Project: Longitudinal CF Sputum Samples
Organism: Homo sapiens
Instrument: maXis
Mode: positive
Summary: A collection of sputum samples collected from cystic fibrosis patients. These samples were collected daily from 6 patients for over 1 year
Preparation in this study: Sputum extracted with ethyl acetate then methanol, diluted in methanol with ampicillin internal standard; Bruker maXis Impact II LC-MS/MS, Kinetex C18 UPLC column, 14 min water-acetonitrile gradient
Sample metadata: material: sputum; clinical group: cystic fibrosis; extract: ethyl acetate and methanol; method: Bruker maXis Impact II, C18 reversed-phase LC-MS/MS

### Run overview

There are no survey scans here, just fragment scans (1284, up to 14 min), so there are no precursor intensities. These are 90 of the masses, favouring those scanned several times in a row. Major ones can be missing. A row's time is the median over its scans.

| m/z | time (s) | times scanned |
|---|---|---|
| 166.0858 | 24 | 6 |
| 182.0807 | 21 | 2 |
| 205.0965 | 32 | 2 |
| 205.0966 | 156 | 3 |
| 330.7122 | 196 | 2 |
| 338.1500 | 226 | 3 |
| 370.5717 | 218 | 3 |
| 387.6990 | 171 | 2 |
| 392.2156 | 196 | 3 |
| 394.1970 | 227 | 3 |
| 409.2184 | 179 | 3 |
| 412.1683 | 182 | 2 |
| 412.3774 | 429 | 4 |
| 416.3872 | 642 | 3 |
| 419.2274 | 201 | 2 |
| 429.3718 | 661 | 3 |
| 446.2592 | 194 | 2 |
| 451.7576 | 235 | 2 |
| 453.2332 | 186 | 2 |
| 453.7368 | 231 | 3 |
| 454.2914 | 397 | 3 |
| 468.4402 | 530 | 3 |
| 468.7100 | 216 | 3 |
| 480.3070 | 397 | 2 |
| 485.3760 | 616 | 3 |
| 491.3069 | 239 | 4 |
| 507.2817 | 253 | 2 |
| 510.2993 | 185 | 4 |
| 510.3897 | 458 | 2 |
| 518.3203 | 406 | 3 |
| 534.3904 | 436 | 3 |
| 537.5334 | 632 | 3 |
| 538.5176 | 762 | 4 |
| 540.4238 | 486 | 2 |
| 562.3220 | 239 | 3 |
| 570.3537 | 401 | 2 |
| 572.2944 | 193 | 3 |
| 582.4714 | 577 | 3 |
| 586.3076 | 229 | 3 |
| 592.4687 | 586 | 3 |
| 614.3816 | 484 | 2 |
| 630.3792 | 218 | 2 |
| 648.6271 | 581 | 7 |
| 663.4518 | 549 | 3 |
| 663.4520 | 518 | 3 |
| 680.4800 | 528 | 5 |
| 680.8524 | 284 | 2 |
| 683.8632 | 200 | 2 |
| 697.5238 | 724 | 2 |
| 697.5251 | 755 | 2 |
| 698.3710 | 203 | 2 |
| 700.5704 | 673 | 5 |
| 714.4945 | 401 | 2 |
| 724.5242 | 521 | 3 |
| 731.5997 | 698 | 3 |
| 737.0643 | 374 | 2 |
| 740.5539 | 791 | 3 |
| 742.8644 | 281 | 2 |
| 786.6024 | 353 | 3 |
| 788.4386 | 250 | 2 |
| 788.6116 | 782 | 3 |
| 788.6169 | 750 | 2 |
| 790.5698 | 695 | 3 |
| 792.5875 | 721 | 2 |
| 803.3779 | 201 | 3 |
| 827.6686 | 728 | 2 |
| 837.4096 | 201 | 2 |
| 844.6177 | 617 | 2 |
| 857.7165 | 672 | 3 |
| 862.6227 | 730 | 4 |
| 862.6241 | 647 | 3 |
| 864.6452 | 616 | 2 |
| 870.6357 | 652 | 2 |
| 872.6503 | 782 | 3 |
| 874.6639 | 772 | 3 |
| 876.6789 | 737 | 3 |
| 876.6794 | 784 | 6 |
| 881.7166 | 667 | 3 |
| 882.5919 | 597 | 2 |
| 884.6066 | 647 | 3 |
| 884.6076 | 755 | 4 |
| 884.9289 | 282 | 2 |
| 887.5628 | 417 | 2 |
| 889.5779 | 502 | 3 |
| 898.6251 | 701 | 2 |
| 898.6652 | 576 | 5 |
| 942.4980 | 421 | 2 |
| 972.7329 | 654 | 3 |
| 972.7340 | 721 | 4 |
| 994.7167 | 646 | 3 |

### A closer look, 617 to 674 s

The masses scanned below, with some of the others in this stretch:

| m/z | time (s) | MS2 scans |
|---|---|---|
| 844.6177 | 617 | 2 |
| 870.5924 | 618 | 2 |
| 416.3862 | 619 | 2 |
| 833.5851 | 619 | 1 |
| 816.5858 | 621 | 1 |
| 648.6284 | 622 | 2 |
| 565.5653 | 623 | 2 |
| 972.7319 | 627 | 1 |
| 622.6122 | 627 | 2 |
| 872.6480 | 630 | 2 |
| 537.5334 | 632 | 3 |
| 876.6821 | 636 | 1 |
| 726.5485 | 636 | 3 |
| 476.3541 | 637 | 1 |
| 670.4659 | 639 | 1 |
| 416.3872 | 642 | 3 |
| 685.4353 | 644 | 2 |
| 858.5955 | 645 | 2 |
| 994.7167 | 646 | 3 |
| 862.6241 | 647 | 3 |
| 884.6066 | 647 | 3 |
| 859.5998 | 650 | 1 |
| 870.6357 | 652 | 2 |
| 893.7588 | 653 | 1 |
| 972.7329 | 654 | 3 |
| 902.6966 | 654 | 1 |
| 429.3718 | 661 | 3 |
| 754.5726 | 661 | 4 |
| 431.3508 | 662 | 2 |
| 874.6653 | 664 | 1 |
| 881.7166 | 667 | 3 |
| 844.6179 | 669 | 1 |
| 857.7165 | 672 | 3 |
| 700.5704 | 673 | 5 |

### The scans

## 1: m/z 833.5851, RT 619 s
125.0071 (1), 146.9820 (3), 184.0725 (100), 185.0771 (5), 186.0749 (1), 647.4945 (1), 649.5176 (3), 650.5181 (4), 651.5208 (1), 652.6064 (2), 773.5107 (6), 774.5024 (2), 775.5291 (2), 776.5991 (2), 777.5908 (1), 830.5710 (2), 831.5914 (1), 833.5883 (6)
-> Probably PC 40:7, C48H82NO8P, as [M+H]+. What was isolated is the M+1 isotope of that ion.

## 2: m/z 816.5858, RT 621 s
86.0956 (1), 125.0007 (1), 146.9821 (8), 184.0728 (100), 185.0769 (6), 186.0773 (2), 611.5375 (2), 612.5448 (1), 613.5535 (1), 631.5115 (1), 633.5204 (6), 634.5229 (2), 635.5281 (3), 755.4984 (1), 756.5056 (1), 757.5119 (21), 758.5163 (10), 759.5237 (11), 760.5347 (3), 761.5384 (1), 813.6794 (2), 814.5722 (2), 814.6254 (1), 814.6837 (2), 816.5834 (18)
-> Tentative composition C46H84NNaO7P+. Likely class: Glycerophospholipids.
Assigned peaks:
- m/z 146.9821 C2H5NaO4P+
- m/z 757.5119 C43H75NaO7P+
- m/z 816.5834 C46H84NNaO7P+ (precursor)

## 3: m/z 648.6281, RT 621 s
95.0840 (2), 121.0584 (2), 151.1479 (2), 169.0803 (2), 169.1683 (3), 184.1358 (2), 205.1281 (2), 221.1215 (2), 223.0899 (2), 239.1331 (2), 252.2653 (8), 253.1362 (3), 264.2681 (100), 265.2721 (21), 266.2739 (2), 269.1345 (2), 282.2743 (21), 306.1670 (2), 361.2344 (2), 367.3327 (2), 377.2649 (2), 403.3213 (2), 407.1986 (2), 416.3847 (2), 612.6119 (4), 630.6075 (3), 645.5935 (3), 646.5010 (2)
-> Probably Cer 42:2;O2, C42H81NO3, as [M+H]+. A better scan would help confirm this.
Assigned peaks:
- m/z 264.2681 C18H34N+

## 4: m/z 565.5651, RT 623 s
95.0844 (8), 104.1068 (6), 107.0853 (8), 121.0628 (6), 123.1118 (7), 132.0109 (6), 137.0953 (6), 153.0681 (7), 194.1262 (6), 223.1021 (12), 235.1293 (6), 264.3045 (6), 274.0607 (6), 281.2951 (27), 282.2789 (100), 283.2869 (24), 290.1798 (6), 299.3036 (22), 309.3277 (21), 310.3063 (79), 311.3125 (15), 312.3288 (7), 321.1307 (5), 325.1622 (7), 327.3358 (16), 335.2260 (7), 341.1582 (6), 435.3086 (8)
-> C36H73N2O2+; most likely C36H72N2O2 as [M+H]+. No structure assigned.
Ranked candidates for C36H72N2O2 [M+H]+:
- N-[2-(hexadecanoylamino)ethyl]octadecanamide, CCCCCCCCCCCCCCCCCC(=O)NCCNC(=O)CCCCCCCCCCCCCCC (31%)
- N-[4-(hexadecanoylamino)butyl]hexadecanamide, CCCCCCCCCCCCCCCC(=O)NCCCCNC(=O)CCCCCCCCCCCCCCC (13%)
- something else (56%)
Assigned peaks:
- m/z 95.0844 C7H11+
- m/z 104.1068 C5H14NO+
- m/z 107.0853 C8H11+
- m/z 137.0953 C9H13O+
- m/z 281.2951 C18H37N2+
- m/z 282.2789 C18H36NO+
- m/z 327.3358 C20H43N2O+

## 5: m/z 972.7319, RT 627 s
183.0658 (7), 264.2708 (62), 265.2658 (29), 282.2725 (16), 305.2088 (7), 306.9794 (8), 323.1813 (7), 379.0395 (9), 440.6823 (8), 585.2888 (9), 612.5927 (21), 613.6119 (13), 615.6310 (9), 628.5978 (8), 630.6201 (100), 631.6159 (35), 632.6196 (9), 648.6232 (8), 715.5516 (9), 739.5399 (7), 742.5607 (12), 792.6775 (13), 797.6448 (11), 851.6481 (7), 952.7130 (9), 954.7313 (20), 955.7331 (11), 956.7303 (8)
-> Composition C54H102NO13+; not identified further.

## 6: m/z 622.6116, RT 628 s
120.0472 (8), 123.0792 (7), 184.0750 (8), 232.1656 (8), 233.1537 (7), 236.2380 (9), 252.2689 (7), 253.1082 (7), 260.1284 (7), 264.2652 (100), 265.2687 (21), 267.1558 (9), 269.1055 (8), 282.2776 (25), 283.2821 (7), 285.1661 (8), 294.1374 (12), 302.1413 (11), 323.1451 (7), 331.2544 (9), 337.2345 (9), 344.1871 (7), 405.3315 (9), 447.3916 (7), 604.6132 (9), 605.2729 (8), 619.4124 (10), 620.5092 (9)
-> Composition C40H80NO3+; not identified further. Much of the strong signal is not assigned to this ion.

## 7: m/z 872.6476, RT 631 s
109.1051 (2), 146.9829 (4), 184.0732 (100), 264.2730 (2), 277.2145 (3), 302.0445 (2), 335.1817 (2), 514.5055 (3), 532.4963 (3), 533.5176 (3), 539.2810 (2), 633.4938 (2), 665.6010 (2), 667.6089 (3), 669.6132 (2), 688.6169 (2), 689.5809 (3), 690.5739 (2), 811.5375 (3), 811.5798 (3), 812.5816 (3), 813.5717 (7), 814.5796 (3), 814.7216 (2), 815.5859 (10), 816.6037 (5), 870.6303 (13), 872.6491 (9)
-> Tentative composition C52H91NO7P+. A better scan would help confirm this.

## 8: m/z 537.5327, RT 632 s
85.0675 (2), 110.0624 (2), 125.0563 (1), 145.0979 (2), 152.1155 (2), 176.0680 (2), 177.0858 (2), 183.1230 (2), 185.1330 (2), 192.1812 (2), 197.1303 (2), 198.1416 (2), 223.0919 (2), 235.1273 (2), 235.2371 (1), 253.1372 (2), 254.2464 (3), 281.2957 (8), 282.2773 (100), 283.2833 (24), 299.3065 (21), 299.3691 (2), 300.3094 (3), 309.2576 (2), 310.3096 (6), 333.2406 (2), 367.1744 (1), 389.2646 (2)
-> C34H69N2O2+; most likely C34H68N2O2 as [M+H]+. No structure assigned. A better scan would help confirm this.
Ranked candidates for C34H68N2O2 [M+H]+:
- N-[2-(hexadecanoylamino)ethyl]hexadecanamide, CCCCCCCCCCCCCCCC(=O)NCCNC(=O)CCCCCCCCCCCCCCC (45%)
- something else (55%)
Assigned peaks:
- m/z 282.2773 C18H36NO+
- m/z 310.3096 C20H40NO+

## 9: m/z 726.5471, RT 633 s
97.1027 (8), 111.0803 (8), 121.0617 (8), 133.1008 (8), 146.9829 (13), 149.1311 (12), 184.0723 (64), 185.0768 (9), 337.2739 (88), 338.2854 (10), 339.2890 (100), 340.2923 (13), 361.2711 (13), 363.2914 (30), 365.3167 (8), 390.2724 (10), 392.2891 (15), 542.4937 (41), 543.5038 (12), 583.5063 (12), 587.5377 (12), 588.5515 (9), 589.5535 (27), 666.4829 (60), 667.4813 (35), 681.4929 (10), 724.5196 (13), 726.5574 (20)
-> Small ions: 133.1008 C10H13+, 111.0803 C7H11O+.

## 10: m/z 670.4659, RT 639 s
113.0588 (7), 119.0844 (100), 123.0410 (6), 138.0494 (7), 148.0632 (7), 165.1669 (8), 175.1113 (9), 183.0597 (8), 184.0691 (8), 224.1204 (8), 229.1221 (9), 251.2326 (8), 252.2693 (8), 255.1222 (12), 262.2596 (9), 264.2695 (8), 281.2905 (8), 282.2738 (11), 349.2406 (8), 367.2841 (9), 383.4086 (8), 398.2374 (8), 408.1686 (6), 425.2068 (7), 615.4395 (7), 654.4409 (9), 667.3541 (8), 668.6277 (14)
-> Tentative composition C40H64NO7+.
Assigned peaks:
- m/z 113.0588 C6H9O2+
- m/z 119.0844 C9H11+
- m/z 175.1113 C12H15O+
- m/z 229.1221 C15H17O2+
- m/z 255.1222 C13H19O5+
- m/z 367.2841 C22H39O4+

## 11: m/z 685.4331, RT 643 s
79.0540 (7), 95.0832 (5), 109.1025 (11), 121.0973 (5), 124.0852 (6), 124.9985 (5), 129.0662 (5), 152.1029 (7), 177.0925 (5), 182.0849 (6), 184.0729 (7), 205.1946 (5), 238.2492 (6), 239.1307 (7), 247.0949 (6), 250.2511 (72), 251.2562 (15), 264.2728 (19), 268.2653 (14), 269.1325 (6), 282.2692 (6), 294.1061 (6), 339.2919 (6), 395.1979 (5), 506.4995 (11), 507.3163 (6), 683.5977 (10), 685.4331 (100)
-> Small ions: 121.0973 C4H13N2O2+, 79.0540 C6H7+.

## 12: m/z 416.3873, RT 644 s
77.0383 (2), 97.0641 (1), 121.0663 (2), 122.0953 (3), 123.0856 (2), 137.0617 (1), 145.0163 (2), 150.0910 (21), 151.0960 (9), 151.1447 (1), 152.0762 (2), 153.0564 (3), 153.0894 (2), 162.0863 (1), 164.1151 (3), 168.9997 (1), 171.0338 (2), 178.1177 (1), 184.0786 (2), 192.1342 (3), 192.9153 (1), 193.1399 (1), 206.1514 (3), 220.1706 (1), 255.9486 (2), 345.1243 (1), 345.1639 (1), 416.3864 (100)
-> Tentative composition C28H50NO+. Likely class: Prenol lipids.
Ranked candidates for C28H49NO [M+H]+:
- Cc1c(N)cc2c(c1C)OC(C)(CCCC(C)CCCC(C)CCCC(C)C)CC2 (5%)
- Cc1cc(N)c(C)c2c1OC(C)(CCCC(C)CCCC(C)CCCC(C)C)CC2 (5%)
- something else (90%)
Assigned peaks:
- m/z 77.0383 C6H5+
- m/z 97.0641 C6H9O+
- m/z 122.0953 C8H12N+
- m/z 150.0910 C9H12NO+
- m/z 416.3864 C28H50NO+ (precursor)

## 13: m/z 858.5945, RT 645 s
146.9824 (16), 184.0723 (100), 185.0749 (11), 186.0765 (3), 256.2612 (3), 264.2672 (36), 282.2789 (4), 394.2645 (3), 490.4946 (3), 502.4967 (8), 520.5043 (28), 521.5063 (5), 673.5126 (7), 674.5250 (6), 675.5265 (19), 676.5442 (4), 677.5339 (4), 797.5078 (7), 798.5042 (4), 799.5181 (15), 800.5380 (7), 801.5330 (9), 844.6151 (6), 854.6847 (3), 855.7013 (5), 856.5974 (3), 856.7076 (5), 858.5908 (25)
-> A weak lead: PC 42:8, C50H84NO8P, [M+H]+. A better scan would help confirm this.
Assigned peaks:
- m/z 264.2672 C18H34N+
- m/z 282.2789 C18H36NO+
- m/z 502.4967 C34H64NO+
- m/z 673.5126 C38H74O7P+
- m/z 674.5250 C41H73NO4P+
- m/z 858.5908 C50H85NO8P+ (precursor)

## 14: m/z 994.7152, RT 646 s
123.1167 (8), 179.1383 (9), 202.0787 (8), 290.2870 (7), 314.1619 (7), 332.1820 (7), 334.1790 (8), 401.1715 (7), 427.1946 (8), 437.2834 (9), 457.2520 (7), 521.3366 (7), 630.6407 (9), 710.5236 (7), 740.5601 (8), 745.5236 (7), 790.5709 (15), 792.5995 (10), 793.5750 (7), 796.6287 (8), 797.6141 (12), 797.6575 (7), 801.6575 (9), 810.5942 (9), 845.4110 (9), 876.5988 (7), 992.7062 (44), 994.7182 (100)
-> Composition C54H101NNaO13+; not identified further. Likely class: Sphingolipids. This ion alone may not settle the call.
Assigned peaks:
- m/z 123.1167 C9H15+
- m/z 332.1820 C17H27NNaO4+
- m/z 334.1790 C22H24NO2+
- m/z 427.1946 C21H31O9+
- m/z 437.2834 C32H37O+
- m/z 457.2520 C34H33O+
- m/z 740.5601 C40H79NNaO9+
- m/z 745.5236 C42H74NaO9+
- m/z 792.5995 C46H82NO9+
- m/z 793.5750 C44H82NaO10+
- m/z 796.6287 C46H86NO9+
- m/z 797.6141 C46H85O10+
- m/z 810.5942 C42H84NO13+
- m/z 994.7182 C54H101NNaO13+ (precursor)

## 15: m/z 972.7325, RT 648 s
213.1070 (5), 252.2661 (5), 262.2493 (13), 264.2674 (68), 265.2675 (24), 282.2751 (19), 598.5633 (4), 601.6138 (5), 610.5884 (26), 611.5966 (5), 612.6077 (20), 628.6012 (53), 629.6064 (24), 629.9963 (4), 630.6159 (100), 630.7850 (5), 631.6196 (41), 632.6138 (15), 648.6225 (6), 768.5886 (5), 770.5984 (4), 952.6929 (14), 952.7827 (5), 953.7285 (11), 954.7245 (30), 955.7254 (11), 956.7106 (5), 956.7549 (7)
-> C54H102NO13+; most likely C54H101NO13 as [M+H]+. No structure assigned. Likely class: Sphingolipids.
Assigned peaks:
- m/z 264.2674 C18H34N+
- m/z 611.5966 C39H79O4+
- m/z 612.6077 C42H78NO+
- m/z 628.6012 C42H78NO2+
- m/z 630.6159 C42H80NO2+
- m/z 770.5984 C40H84NO12+
- m/z 954.7245 C54H100NO12+

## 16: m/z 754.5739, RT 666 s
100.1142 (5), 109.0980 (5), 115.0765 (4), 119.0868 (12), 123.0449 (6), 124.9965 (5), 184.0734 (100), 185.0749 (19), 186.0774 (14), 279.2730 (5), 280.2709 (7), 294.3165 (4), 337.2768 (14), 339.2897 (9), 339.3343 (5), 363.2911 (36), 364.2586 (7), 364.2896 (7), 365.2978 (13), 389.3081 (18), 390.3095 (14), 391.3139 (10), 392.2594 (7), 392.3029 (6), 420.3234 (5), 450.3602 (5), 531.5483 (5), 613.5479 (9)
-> Tentative composition C43H81NO7P+. Likely class: Glycerophospholipids.
Assigned peaks:
- m/z 337.2768 C24H35N+•
- m/z 339.2897 C21H39O3+
- m/z 363.2911 C26H37N+•
- m/z 389.3081 C28H39N+•
- m/z 420.3234 C22H47NO4P+
- m/z 531.5483 C37H71O+

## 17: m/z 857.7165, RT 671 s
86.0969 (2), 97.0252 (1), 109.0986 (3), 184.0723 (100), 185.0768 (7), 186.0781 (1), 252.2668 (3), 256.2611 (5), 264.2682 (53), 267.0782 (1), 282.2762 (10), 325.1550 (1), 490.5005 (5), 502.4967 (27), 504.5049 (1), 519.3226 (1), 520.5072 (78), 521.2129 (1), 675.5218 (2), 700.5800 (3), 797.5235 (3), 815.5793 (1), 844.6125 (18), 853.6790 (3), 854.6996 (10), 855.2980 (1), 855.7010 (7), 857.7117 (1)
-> A weak lead: PC O-42:2, C50H98NO7P, [M+H]+. What was isolated is the M+1 isotope of that ion.

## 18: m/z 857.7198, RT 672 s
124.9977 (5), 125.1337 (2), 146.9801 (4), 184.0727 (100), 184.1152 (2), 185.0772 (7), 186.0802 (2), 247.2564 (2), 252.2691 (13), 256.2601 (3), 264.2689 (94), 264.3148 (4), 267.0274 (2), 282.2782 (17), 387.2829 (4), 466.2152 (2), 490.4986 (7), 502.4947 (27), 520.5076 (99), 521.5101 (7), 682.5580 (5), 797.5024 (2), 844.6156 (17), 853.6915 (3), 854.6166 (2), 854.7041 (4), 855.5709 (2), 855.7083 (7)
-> A weak lead: PC O-42:2, C50H98NO7P, [M+H]+. What was isolated is the M+1 isotope of that ion.

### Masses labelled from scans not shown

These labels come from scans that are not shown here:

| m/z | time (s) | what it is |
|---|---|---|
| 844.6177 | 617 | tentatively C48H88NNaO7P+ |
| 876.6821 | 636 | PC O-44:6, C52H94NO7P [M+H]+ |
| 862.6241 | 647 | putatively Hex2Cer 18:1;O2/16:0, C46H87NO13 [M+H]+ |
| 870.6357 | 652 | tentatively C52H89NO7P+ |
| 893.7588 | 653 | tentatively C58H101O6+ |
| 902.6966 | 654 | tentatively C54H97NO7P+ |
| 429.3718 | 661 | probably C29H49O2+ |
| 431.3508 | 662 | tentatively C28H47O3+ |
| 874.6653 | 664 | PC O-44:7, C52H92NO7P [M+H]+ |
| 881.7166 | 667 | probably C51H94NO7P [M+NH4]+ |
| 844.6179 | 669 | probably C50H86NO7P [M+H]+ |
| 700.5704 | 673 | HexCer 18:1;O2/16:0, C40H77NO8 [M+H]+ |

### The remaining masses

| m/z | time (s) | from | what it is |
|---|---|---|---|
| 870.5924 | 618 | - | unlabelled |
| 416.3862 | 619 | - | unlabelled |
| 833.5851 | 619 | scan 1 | perhaps an isotope peak of C48H83NO8P+ |
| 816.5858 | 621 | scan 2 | tentatively C46H84NNaO7P+ |
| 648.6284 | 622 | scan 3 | likely Cer 42:2;O2, C42H81NO3 [M+H]+ |
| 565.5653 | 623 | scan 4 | probably C36H72N2O2 [M+H]+ |
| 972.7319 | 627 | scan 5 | probably C54H102NO13+ |
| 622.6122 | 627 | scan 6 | probably C40H80NO3+ (the spectrum may be mixed) |
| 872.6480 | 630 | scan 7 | tentatively C52H91NO7P+ |
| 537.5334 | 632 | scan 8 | probably C34H68N2O2 [M+H]+ |
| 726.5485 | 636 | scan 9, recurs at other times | unlabelled (perhaps background, or a peak's tail) |
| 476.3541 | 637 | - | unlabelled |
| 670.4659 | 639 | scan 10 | tentatively C40H64NO7+ |
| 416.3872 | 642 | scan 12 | tentatively C28H50NO+ |
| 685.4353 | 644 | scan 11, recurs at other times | unlabelled (perhaps background, or a peak's tail) |
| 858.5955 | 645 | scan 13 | tentatively PC 42:8, C50H84NO8P [M+H]+ |
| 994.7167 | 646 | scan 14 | probably C54H101NNaO13+ |
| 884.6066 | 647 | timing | probably [M+Na]+ of the molecule that gives 862.6241 (putatively Hex2Cer 18:1;O2/16:0) |
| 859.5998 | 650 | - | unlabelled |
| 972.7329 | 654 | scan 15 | probably C54H101NO13 [M+H]+ |
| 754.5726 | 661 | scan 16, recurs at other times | tentatively C43H81NO7P+ (perhaps background, or a peak's tail) |
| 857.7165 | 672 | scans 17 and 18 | perhaps an isotope peak of C50H99NO7P+ |

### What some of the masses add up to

- At 647 s, 2 masses probably come from one molecule, putatively Hex2Cer 18:1;O2/16:0 (C46H87NO13): 862.6241 [M+H]+ and 884.6066 [M+Na]+.